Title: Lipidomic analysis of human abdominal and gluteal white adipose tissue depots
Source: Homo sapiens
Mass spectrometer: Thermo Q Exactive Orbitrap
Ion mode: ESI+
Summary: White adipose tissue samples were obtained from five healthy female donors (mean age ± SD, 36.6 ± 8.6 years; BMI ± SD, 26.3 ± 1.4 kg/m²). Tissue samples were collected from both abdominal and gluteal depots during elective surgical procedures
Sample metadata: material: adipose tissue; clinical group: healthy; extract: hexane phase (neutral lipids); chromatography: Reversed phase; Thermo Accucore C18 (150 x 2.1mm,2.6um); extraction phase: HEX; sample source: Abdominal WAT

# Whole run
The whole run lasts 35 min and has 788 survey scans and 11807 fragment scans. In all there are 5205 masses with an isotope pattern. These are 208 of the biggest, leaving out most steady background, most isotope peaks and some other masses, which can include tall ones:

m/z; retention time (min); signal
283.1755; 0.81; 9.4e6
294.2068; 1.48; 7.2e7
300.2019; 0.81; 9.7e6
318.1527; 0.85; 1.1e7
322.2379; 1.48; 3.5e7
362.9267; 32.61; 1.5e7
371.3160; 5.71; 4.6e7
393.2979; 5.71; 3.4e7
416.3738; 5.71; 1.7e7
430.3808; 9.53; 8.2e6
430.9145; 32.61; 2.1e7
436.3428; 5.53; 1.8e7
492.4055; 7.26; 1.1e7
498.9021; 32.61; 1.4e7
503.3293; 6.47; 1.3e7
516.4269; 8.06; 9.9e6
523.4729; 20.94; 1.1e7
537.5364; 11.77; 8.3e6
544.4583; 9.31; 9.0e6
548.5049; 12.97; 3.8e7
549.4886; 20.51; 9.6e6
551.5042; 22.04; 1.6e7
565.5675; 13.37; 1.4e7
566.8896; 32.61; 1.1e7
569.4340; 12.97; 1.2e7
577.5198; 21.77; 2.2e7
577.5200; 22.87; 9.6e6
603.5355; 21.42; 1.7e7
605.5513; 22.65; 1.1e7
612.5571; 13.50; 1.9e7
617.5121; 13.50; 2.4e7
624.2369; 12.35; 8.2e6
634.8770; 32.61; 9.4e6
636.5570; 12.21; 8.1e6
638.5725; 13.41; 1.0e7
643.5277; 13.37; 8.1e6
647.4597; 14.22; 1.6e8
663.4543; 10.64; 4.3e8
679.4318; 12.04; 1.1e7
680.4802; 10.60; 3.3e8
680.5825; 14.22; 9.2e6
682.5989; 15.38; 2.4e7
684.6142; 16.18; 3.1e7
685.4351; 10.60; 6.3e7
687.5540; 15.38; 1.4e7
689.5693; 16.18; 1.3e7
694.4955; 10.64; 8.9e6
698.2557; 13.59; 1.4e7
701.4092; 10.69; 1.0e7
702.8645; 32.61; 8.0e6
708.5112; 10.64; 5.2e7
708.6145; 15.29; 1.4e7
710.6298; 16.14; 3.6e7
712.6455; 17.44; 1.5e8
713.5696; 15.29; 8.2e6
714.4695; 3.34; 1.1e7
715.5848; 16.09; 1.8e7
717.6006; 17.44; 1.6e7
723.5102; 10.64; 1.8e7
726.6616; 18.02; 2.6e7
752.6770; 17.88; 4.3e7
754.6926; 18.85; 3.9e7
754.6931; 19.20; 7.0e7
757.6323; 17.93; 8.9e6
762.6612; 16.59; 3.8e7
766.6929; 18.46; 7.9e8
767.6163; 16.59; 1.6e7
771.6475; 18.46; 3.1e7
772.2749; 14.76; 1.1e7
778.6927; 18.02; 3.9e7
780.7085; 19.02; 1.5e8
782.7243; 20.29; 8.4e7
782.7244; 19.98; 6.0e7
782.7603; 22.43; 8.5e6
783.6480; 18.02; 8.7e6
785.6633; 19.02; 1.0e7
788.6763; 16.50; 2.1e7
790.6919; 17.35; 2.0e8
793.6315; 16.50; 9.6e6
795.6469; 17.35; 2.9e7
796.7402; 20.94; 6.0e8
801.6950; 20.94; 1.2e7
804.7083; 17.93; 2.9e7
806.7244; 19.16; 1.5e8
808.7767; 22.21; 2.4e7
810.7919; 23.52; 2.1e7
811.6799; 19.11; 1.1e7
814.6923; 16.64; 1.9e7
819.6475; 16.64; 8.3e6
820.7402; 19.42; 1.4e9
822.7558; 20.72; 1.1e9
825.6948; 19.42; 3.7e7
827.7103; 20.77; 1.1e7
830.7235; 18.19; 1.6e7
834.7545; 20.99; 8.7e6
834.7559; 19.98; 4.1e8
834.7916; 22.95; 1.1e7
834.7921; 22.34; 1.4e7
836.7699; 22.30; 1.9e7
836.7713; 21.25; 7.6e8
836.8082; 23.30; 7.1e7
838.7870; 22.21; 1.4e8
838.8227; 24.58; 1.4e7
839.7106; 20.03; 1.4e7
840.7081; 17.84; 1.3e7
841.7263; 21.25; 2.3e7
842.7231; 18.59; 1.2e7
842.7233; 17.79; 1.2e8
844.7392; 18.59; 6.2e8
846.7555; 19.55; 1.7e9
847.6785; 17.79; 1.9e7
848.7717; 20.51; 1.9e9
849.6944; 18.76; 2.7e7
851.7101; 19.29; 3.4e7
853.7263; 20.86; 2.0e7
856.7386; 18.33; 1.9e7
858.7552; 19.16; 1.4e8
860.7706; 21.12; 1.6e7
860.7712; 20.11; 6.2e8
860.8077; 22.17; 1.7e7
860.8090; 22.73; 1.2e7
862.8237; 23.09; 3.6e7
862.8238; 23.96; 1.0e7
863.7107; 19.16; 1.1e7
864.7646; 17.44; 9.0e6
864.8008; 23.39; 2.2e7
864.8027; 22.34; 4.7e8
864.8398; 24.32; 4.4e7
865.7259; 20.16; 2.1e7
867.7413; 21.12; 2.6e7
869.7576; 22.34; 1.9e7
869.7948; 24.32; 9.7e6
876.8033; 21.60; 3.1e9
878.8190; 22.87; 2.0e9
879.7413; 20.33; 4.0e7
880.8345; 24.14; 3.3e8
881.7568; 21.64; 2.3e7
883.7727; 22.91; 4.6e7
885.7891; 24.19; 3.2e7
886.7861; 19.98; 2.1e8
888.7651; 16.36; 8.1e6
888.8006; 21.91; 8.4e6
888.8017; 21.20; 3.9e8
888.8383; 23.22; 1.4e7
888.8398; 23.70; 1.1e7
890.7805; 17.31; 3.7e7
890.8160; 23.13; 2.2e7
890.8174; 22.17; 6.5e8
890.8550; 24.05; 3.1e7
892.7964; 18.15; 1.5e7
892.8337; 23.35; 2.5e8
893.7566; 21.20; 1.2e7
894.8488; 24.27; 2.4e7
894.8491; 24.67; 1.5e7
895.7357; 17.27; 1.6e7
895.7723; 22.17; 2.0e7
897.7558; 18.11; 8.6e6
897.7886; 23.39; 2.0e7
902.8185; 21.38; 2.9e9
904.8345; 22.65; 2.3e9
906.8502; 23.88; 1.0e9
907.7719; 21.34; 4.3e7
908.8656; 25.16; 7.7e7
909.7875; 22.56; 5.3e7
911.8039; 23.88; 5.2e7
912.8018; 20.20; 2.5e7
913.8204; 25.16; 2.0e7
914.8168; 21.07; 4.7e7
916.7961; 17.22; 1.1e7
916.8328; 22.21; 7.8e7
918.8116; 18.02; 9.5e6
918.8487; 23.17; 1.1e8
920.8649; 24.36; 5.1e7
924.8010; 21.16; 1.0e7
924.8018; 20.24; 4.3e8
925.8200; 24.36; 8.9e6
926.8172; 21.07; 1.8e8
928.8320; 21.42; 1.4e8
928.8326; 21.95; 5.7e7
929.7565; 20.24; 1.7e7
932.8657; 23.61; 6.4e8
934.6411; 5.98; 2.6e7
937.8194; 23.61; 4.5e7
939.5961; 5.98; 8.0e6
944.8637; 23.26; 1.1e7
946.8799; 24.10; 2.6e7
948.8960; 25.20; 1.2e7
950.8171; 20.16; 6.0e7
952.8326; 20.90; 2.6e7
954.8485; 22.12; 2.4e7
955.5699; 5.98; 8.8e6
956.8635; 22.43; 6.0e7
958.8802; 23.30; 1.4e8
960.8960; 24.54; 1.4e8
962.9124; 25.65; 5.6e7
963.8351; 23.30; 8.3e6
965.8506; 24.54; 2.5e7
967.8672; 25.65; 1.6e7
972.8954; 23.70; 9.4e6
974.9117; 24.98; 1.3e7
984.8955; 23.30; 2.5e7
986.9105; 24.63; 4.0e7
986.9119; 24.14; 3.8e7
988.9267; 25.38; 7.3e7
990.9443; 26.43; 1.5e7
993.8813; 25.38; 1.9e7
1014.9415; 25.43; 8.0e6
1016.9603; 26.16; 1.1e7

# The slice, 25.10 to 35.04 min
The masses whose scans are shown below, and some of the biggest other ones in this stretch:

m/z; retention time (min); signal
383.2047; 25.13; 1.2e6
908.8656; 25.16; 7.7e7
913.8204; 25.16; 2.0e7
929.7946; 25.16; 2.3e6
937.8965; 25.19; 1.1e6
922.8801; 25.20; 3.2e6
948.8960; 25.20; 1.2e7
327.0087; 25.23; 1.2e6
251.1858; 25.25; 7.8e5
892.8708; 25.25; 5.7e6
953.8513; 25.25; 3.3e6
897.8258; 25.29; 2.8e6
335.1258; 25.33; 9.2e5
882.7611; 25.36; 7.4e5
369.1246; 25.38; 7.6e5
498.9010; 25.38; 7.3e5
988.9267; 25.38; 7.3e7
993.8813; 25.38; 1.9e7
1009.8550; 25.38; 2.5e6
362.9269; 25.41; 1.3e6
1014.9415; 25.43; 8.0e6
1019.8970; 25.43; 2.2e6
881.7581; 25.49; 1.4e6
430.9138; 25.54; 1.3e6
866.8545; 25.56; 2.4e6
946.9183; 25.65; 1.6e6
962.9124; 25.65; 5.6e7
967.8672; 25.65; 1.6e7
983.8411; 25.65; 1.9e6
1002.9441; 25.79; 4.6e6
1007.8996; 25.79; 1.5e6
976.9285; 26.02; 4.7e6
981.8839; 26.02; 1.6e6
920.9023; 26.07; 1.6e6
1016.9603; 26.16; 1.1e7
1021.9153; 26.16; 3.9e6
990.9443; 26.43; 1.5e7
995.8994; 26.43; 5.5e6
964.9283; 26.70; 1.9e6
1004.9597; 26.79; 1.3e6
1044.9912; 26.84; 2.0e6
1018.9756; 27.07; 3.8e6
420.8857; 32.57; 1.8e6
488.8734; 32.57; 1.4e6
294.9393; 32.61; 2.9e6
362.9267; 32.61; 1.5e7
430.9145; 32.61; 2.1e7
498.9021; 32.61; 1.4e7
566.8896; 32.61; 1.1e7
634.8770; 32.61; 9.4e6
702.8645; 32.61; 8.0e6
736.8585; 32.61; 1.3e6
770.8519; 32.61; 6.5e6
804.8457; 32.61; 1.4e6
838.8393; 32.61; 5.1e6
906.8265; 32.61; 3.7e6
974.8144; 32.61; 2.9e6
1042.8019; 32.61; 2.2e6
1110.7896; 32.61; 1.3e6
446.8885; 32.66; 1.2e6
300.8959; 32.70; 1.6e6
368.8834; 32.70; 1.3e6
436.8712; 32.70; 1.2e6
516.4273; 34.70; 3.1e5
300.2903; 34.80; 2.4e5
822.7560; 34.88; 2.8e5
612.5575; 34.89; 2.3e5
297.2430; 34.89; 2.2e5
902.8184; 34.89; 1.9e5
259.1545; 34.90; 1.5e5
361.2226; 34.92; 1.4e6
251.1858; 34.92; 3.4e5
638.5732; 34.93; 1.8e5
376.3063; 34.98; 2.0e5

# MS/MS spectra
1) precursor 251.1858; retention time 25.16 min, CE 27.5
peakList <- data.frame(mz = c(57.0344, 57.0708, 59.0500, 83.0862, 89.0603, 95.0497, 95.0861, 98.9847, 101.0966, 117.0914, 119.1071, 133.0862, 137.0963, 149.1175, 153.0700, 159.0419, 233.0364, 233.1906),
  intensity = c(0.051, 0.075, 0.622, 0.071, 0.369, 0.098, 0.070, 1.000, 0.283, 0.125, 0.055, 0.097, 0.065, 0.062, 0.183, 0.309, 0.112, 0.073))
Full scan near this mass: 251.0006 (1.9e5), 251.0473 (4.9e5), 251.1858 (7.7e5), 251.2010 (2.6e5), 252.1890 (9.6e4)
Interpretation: Ion C12H27O5+, likely [M+H]+ of C12H26O5; structure open. The spectrum may be mixed.

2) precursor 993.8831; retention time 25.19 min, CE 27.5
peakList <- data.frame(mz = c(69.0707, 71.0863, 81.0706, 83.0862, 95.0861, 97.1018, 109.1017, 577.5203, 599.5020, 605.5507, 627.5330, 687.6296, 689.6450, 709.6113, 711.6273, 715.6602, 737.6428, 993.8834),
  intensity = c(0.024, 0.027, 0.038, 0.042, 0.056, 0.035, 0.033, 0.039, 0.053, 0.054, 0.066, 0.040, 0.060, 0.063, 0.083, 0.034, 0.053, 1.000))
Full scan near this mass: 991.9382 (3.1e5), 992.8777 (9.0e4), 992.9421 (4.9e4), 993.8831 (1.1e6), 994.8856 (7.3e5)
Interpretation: Assigned product ions: 711.6273 C45H84NaO4+, 709.6113 C45H82NaO4+, 627.5330 C39H72NaO4+, 95.0861 C7H11+. Tentative composition C63H118NaO6+.

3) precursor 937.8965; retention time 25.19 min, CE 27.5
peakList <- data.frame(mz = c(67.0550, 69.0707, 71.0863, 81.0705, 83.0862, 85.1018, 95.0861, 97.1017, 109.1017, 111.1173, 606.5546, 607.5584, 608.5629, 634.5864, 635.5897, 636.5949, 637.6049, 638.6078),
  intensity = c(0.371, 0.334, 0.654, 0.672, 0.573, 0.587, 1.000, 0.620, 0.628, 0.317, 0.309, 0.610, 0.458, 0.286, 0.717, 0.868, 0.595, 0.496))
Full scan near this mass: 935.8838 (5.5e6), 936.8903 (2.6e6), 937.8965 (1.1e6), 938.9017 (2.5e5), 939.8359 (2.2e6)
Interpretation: By mass alone: 109.1017 C8H13+, 97.1017 C7H13+, 95.0861 C7H11+, 81.0705 C6H9+, 71.0863 C5H11+.

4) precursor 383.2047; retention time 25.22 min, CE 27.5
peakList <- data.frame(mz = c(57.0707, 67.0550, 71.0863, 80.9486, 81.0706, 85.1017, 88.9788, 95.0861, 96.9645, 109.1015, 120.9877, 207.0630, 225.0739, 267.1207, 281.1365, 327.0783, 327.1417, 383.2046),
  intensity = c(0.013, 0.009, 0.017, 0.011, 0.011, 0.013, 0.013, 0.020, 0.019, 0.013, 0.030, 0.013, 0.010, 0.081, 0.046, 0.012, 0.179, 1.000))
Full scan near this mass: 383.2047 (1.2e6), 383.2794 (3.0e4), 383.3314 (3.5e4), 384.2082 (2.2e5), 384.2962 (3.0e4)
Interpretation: Assigned product ions: 281.1365 C13H22NaO5+, 267.1207 C12H20NaO5+. Composition C18H32NaO7+; not identified further.

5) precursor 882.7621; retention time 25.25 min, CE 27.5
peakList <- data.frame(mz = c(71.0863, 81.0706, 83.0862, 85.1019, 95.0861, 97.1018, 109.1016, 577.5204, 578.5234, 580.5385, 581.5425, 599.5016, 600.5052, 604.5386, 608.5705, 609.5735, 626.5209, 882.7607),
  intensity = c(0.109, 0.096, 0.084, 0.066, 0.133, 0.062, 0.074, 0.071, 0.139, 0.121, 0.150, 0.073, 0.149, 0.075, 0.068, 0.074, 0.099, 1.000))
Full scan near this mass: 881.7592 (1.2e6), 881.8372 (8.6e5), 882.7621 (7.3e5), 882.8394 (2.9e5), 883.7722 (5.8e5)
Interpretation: Composition C55H102NaO6+; not identified further. The selected precursor is its M+1 isotope peak.

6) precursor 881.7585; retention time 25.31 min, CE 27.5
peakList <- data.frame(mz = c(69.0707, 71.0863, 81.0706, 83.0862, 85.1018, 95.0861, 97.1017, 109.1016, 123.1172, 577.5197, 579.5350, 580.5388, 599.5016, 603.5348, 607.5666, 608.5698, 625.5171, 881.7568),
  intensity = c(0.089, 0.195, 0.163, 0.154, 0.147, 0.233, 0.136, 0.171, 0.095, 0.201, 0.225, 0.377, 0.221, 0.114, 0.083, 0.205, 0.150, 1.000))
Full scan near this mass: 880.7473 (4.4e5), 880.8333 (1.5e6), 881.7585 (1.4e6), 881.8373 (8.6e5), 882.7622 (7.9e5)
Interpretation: Peaks explained: 599.5016 C37H68NaO4+, 579.5350 C35H72NaO4+, 109.1016 C8H13+, 95.0861 C7H11+, 81.0706 C6H9+, 71.0863 C5H11+. Composition C55H102NaO6+; not identified further.

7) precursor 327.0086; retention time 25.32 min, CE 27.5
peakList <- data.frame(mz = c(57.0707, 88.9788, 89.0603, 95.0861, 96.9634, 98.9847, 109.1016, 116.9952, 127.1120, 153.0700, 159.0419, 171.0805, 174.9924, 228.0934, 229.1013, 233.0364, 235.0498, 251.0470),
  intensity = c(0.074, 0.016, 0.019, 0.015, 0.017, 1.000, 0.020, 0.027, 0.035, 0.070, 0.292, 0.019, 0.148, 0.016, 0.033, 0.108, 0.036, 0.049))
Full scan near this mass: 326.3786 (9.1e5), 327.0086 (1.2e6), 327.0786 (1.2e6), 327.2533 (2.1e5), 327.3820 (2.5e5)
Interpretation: Tentative composition C9H19Cl3O4P+. The spectrum may be mixed.

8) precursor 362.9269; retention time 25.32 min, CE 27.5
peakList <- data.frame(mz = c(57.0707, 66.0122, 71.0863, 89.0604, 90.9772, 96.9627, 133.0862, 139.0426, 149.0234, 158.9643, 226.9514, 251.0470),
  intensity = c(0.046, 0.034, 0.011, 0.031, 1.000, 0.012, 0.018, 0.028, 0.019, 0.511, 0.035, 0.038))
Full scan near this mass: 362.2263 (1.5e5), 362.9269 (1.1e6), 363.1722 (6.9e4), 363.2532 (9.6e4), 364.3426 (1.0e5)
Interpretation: Reads as salt cluster ion.

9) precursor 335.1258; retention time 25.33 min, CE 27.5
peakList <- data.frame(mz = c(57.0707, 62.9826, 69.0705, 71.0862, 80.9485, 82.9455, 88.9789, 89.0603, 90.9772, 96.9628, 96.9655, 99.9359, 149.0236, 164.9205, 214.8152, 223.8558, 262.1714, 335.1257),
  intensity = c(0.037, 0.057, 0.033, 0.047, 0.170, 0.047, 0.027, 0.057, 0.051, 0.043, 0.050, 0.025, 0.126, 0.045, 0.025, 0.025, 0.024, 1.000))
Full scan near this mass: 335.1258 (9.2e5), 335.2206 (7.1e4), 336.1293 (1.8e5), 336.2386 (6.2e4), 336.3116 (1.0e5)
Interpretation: Tentative composition C19H20NaO4+. This scan alone may not settle the call.

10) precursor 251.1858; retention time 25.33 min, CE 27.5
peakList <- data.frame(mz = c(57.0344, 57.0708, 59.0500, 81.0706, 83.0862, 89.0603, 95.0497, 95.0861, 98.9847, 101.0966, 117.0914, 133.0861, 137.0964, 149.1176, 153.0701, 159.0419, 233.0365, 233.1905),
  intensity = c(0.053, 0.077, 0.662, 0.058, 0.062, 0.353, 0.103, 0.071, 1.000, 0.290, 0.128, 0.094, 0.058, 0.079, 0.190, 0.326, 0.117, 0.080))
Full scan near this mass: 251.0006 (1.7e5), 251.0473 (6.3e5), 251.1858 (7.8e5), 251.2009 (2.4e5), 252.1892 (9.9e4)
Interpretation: Assigned product ions: 117.0914 C6H13O2+, 101.0966 C6H13O+, 89.0603 C4H9O2+, 59.0500 C3H7O+. Ion C12H27O5+, likely [M+H]+ of C12H26O5; structure open. The spectrum may be mixed.

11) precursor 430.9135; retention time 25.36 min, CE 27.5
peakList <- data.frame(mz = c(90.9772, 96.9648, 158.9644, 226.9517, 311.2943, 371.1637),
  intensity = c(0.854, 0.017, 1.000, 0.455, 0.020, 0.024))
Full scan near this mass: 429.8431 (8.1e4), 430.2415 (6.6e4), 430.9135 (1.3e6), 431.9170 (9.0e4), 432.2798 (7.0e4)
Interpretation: Reads as salt cluster ion.

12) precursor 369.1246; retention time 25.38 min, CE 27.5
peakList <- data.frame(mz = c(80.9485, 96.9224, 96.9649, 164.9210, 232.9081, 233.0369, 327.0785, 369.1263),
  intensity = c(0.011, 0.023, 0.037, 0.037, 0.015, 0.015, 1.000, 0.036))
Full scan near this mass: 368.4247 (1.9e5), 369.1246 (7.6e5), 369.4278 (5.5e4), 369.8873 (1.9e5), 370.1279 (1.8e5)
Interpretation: Neutral losses: C3H6 to 327.0785. [M+H]+ of C21H21O4P; best candidate, uncertain: 2-Isopropylphenyl diphenyl phosphate, CC(C)c1ccccc1OP(=O)(Oc1ccccc1)Oc1ccccc1.
Candidates for C21H21O4P [M+H]+, with the chance of each: 2-Isopropylphenyl diphenyl phosphate, CC(C)c1ccccc1OP(=O)(Oc1ccccc1)Oc1ccccc1 (0.57); diphenyl (4-propan-2-ylphenyl) phosphate, CC(C)c1ccc(OP(=O)(Oc2ccccc2)Oc2ccccc2)cc1 (0.16); none of these (0.27)

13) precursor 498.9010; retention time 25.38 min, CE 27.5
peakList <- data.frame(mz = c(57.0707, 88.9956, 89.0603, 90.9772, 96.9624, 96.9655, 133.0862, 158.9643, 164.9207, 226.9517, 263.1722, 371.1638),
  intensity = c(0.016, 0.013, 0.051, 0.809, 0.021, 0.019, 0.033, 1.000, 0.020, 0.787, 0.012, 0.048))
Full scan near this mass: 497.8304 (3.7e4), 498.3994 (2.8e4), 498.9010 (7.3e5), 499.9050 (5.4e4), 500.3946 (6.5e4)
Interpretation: Reads as salt cluster ion.

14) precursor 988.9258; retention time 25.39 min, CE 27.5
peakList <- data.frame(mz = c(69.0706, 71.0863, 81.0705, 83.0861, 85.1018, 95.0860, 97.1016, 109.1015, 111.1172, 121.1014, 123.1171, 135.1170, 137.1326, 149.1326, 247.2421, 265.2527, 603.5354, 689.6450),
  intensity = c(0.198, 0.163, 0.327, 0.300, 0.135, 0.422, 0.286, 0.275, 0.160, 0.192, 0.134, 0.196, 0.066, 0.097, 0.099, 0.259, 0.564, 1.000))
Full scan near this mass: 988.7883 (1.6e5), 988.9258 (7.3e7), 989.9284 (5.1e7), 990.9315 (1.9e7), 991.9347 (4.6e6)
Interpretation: This mass peaks at the same time as that of scan 2, and together they fit one molecule, C63H118O6, as [M+Na]+ there and [M+NH4]+ here. Fragments: 689.6450 C45H85O4+, 603.5354 C39H71O4+, 95.0860 C7H11+, 81.0705 C6H9+. triacylglycerol; TG 60:2; C63H118O6; [M+NH4]+.

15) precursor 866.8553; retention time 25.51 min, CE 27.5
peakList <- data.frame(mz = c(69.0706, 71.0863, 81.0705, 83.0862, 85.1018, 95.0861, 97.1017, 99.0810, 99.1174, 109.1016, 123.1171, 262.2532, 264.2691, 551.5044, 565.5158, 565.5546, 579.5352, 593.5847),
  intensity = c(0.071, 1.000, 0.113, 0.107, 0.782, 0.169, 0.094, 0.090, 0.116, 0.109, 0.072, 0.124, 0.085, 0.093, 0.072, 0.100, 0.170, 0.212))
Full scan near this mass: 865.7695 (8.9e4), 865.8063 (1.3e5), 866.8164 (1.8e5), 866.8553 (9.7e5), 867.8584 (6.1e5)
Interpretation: Peaks explained: 262.2532 C18H32N+, 95.0861 C7H11+, 85.1018 C6H13+, 71.0863 C5H11+. Tentative composition C55H112NO5+.

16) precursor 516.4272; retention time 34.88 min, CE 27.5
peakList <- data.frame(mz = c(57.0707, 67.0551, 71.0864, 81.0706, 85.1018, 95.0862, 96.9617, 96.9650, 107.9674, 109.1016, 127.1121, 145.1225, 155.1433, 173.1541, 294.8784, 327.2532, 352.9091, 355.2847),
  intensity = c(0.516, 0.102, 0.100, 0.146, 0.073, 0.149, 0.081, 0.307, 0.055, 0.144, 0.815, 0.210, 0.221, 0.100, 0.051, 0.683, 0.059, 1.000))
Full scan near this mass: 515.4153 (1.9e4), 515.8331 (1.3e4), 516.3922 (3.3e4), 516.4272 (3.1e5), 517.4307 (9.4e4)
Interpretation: Assigned product ions: 355.2847 C21H39O4+, 127.1121 C8H15O+, 57.0707 C4H9+. Ion C29H58NO6+, likely [M+NH4]+ of C29H54O6; structure open.

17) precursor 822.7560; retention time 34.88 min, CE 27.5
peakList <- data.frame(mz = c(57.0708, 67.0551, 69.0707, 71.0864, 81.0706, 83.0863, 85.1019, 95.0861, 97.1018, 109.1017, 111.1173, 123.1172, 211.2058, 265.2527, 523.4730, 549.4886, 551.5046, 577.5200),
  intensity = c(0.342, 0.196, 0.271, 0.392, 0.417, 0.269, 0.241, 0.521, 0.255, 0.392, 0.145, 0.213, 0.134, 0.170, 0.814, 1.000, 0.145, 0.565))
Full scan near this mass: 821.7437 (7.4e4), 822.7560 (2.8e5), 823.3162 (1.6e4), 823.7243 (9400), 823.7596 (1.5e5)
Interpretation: Fragments: 577.5200 C37H69O4+, 549.4886 C35H65O4+, 523.4730 C33H63O4+, 95.0861 C7H11+. [M+NH4]+ of TG 48:1, C51H96O6 (rule-based lipid annotation).

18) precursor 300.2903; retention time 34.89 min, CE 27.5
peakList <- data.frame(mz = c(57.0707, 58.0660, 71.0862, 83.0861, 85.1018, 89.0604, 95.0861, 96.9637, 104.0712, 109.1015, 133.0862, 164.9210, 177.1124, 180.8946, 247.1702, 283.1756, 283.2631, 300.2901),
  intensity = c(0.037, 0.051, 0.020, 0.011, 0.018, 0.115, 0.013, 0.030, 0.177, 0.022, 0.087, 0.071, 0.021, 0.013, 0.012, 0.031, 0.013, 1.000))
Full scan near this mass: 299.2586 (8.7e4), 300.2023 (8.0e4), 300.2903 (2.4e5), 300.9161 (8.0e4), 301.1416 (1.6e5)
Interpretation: Assigned ions: 109.1015 C8H13+, 104.0712 C4H10NO2+, 58.0660 C3H8N+, 57.0707 C4H9+. Composition C18H38NO2+; not identified further.

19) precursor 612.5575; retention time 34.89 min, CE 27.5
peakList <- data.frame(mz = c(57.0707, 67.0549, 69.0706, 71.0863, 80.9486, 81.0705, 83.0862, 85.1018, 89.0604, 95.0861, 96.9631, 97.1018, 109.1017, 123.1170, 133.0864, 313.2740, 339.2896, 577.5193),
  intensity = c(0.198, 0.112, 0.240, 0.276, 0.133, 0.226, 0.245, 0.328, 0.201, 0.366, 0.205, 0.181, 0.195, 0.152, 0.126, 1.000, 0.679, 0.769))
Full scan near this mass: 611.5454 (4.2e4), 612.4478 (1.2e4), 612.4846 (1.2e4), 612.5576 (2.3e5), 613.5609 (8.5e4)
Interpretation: Assigned product ions: 313.2740 C19H37O3+, 95.0861 C7H11+, 85.1018 C6H13+, 71.0863 C5H11+. diacylglycerol; DG 16:0_18:1; C37H70O5; [M+NH4]+.

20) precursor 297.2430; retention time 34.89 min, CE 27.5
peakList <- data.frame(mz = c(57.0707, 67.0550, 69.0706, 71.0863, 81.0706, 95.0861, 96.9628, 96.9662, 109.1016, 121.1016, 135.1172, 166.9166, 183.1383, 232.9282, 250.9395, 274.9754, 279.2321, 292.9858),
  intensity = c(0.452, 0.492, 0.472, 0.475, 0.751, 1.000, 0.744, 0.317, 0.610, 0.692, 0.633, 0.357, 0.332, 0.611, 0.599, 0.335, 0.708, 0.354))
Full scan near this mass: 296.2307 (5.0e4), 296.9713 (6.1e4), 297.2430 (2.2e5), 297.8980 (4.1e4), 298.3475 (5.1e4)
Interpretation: Peaks explained: 279.2321 C18H31O2+, 95.0861 C7H11+, 81.0706 C6H9+. Composition C18H33O3+; not identified further.

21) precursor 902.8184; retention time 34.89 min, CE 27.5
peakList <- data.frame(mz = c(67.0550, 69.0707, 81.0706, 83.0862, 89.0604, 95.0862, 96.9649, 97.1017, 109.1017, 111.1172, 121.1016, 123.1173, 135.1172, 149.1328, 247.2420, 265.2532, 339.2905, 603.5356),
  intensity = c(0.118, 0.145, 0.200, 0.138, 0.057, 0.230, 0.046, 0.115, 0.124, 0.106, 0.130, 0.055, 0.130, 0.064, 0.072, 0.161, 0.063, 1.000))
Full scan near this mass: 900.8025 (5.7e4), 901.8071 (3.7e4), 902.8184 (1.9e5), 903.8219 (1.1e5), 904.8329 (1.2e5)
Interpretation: Fragment formulas: 603.5356 C39H71O4+, 95.0862 C7H11+. Level 3: TG 54:3 | C57H104O6 | [M+NH4]+. Only the total of carbons and double bonds is known.

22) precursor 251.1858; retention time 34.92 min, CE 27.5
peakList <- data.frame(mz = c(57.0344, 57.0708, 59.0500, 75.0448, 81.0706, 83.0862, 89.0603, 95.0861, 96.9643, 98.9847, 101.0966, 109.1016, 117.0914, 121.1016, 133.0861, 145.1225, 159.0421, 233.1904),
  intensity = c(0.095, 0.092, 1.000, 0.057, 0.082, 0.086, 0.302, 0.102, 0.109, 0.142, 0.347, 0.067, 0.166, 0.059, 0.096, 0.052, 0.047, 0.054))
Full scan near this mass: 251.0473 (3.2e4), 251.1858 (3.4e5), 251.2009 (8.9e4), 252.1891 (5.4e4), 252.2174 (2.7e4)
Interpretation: Assigned product ions: 117.0914 C6H13O2+, 101.0966 C6H13O+, 89.0603 C4H9O2+, 59.0500 C3H7O+. Ion C12H27O5+, likely [M+H]+ of C12H26O5; structure open.

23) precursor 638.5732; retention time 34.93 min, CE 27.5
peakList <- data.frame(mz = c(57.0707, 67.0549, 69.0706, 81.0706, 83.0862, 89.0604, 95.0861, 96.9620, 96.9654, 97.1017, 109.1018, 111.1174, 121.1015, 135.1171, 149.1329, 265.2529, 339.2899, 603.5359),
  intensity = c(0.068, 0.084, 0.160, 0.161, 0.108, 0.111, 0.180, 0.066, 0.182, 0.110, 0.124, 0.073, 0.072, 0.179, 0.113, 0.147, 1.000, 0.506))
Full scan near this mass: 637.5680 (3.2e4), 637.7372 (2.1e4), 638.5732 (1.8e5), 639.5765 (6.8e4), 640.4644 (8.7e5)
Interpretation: Fragment formulas: 603.5359 C39H71O4+, 339.2899 C21H39O3+, 95.0861 C7H11+, 81.0706 C6H9+. Level 3: DG 18:1_18:1 | C39H72O5 | [M+NH4]+.

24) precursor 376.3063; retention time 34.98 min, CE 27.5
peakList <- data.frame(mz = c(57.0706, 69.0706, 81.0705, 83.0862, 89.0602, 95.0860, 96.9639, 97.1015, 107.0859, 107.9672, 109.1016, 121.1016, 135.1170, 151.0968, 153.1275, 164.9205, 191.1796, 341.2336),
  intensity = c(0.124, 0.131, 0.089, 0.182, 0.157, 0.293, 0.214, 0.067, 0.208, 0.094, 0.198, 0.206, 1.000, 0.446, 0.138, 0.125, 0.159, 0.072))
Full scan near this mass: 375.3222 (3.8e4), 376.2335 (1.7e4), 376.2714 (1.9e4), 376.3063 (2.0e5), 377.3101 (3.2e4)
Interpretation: Assigned product ions: 191.1796 C14H23+, 151.0968 C6H15O4+, 109.1016 C8H13+, 107.0859 C8H11+, 95.0860 C7H11+, 83.0862 C6H11+. Tentative composition C20H42NO5+.

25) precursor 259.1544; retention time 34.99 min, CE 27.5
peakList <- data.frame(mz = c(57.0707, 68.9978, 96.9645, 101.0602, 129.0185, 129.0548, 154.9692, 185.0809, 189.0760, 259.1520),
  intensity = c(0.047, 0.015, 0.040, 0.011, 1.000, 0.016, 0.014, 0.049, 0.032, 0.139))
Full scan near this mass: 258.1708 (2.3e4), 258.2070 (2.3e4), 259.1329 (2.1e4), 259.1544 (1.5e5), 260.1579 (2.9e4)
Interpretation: Assigned ions: 185.0809 C9H13O4+, 129.0185 C5H5O4+, 57.0707 C4H9+. Ion C13H23O5+, likely [M+H]+ of C13H22O5; structure open.
Candidates for C13H22O5 [M+H]+, with the chance of each: bis(2-methylpropyl) 3-oxopentanedioate, CC(C)COC(=O)CC(=O)CC(=O)OCC(C)C (0.07); dibutyl 3-oxopentanedioate, CCCCOC(=O)CC(=O)CC(=O)OCCCC (0.07); dibutyl 2-acetylpropanedioate, CCCCOC(=O)C(C(C)=O)C(=O)OCCCC (0.06); bis(2-methylpropyl) 2-acetylpropanedioate, CC(=O)C(C(=O)OCC(C)C)C(=O)OCC(C)C (0.05); none of these (0.75)

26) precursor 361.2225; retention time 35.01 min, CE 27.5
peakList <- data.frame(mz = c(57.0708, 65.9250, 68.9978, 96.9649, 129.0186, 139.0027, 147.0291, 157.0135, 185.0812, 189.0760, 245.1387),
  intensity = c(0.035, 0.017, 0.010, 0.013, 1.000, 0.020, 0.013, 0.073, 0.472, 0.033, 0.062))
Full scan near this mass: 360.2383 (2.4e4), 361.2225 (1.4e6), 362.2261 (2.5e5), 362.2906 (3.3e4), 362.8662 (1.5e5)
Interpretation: Peaks explained: 185.0812 C9H13O4+, 157.0135 C6H5O5+, 129.0186 C5H5O4+, 57.0708 C4H9+. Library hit: Tributyl citrate; C18H32O7; [M+H]+; C(CC)COC(=O)C(O)(CC(=O)OCCCC)CC(=O)OCCCC.

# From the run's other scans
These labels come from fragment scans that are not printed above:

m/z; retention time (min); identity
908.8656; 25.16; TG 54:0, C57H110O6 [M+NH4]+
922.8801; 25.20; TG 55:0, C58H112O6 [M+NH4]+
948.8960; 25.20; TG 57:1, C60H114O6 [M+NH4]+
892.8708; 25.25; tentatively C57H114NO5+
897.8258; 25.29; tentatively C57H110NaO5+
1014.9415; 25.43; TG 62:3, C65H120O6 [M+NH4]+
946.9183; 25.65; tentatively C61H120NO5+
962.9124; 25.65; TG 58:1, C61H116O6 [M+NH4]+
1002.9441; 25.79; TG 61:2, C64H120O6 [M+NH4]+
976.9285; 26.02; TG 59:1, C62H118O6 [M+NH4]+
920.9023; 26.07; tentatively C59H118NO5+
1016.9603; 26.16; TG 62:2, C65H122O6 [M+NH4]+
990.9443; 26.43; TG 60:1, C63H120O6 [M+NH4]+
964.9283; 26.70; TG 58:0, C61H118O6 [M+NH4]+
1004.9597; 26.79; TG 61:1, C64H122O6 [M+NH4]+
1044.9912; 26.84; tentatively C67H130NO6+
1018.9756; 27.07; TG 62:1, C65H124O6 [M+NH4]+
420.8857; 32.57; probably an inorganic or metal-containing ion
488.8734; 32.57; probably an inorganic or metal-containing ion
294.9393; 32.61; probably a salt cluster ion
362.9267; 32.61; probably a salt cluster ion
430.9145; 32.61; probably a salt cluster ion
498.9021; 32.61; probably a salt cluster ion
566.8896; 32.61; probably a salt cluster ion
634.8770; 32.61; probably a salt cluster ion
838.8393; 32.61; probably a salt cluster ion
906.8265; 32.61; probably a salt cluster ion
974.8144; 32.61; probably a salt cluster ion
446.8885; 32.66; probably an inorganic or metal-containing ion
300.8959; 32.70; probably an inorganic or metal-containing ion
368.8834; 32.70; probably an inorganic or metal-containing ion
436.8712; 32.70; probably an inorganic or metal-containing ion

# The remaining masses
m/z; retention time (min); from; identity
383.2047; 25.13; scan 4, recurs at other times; probably C18H32NaO7+ (perhaps background, or a peak's tail)
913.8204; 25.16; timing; probably [M+Na]+ of the molecule that gives 908.8656 (TG 54:0)
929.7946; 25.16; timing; probably [M+K]+ of the molecule that gives 908.8656 (TG 54:0)
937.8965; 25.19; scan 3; not assigned
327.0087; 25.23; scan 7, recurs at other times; tentatively C9H19Cl3O4P+ (the spectrum may be mixed) (perhaps background, or a peak's tail)
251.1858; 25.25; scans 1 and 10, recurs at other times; probably C12H26O5 [M+H]+ (the spectrum may be mixed) (perhaps background, or a peak's tail)
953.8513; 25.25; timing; probably [M+Na]+ of the molecule that gives 948.8960 (TG 57:1)
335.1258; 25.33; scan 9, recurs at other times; tentatively C19H20NaO4+ (perhaps background, or a peak's tail)
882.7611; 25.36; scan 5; perhaps an isotope peak of C55H102NaO6+
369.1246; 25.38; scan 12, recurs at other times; tentatively 2-Isopropylphenyl diphenyl phosphate, C21H21O4P [M+H]+, usually a lab contaminant (perhaps background, or a peak's tail)
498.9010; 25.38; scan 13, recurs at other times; probably a salt cluster ion (perhaps background, or a peak's tail)
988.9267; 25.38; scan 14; TG 60:2, C63H118O6 [M+NH4]+
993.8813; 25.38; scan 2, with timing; probably [M+Na]+ of the molecule that gives 988.9267 (TG 60:2)
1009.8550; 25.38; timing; probably [M+K]+ of the molecule that gives 988.9267 (TG 60:2)
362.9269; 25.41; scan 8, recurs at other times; probably a salt cluster ion (perhaps background, or a peak's tail)
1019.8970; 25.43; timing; probably [M+Na]+ of the molecule that gives 1014.9415 (TG 62:3)
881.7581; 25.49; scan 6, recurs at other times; C55H102NaO6+ (perhaps background, or a peak's tail)
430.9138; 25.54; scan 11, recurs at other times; probably a salt cluster ion (perhaps background, or a peak's tail)
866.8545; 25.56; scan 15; tentatively C55H112NO5+
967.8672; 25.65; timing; probably [M+Na]+ of the molecule that gives 962.9124 (TG 58:1)
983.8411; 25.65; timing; probably [M+K]+ of the molecule that gives 962.9124 (TG 58:1)
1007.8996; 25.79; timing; probably [M+Na]+ of the molecule that gives 1002.9441 (TG 61:2)
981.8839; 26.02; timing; probably [M+Na]+ of the molecule that gives 976.9285 (TG 59:1)
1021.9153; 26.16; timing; probably [M+Na]+ of the molecule that gives 1016.9603 (TG 62:2)
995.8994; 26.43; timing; probably [M+Na]+ of the molecule that gives 990.9443 (TG 60:1)
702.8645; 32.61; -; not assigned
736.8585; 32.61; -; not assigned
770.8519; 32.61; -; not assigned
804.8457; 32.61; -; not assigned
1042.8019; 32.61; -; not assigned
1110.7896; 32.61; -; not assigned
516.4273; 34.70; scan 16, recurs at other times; probably C29H54O6 [M+NH4]+ (perhaps background, or a peak's tail)
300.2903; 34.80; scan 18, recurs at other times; C18H38NO2+ (perhaps background, or a peak's tail)
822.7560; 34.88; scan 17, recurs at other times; TG 48:1, C51H96O6 [M+NH4]+ (perhaps background, or a peak's tail)
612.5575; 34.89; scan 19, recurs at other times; DG 16:0_18:1, C37H70O5 [M+NH4]+ (perhaps background, or a peak's tail)
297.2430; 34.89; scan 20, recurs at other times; C18H33O3+ (perhaps background, or a peak's tail)
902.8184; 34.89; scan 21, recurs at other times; TG 54:3, C57H104O6 [M+NH4]+ (perhaps background, or a peak's tail)
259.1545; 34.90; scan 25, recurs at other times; probably C13H22O5 [M+H]+ (perhaps background, or a peak's tail)
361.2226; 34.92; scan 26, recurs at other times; putatively Tributyl citrate, C18H32O7 [M+H]+, usually a lab contaminant (perhaps background, or a peak's tail)
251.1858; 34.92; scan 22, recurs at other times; probably C12H26O5 [M+H]+ (perhaps background, or a peak's tail)
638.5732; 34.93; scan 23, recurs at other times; DG 18:1_18:1, C39H72O5 [M+NH4]+ (perhaps background, or a peak's tail)
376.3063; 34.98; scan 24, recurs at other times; tentatively C20H42NO5+ (perhaps background, or a peak's tail)

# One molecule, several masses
- At 25.16 min, 3 masses probably come from one molecule, TG 54:0 (C57H110O6): 908.8656 [M+NH4]+, 913.8204 [M+Na]+ and 929.7946 [M+K]+.
- At 25.20 min, 2 masses probably come from one molecule, TG 57:1 (C60H114O6): 948.8960 [M+NH4]+ and 953.8513 [M+Na]+.
- At 25.38 min, 3 masses probably come from one molecule, TG 60:2 (C63H118O6): 988.9267 [M+NH4]+, 993.8813 [M+Na]+ and 1009.8550 [M+K]+.
- At 25.43 min, 2 masses probably come from one molecule, TG 62:3 (C65H120O6): 1014.9415 [M+NH4]+ and 1019.8970 [M+Na]+.
- At 25.65 min, 3 masses probably come from one molecule, TG 58:1 (C61H116O6): 962.9124 [M+NH4]+, 967.8672 [M+Na]+ and 983.8411 [M+K]+.
- At 25.79 min, 2 masses probably come from one molecule, TG 61:2 (C64H120O6): 1002.9441 [M+NH4]+ and 1007.8996 [M+Na]+.
- At 26.02 min, 2 masses probably come from one molecule, TG 59:1 (C62H118O6): 976.9285 [M+NH4]+ and 981.8839 [M+Na]+.
- At 26.16 min, 2 masses probably come from one molecule, TG 62:2 (C65H122O6): 1016.9603 [M+NH4]+ and 1021.9153 [M+Na]+.
- At 26.43 min, 2 masses probably come from one molecule, TG 60:1 (C63H120O6): 990.9443 [M+NH4]+ and 995.8994 [M+Na]+.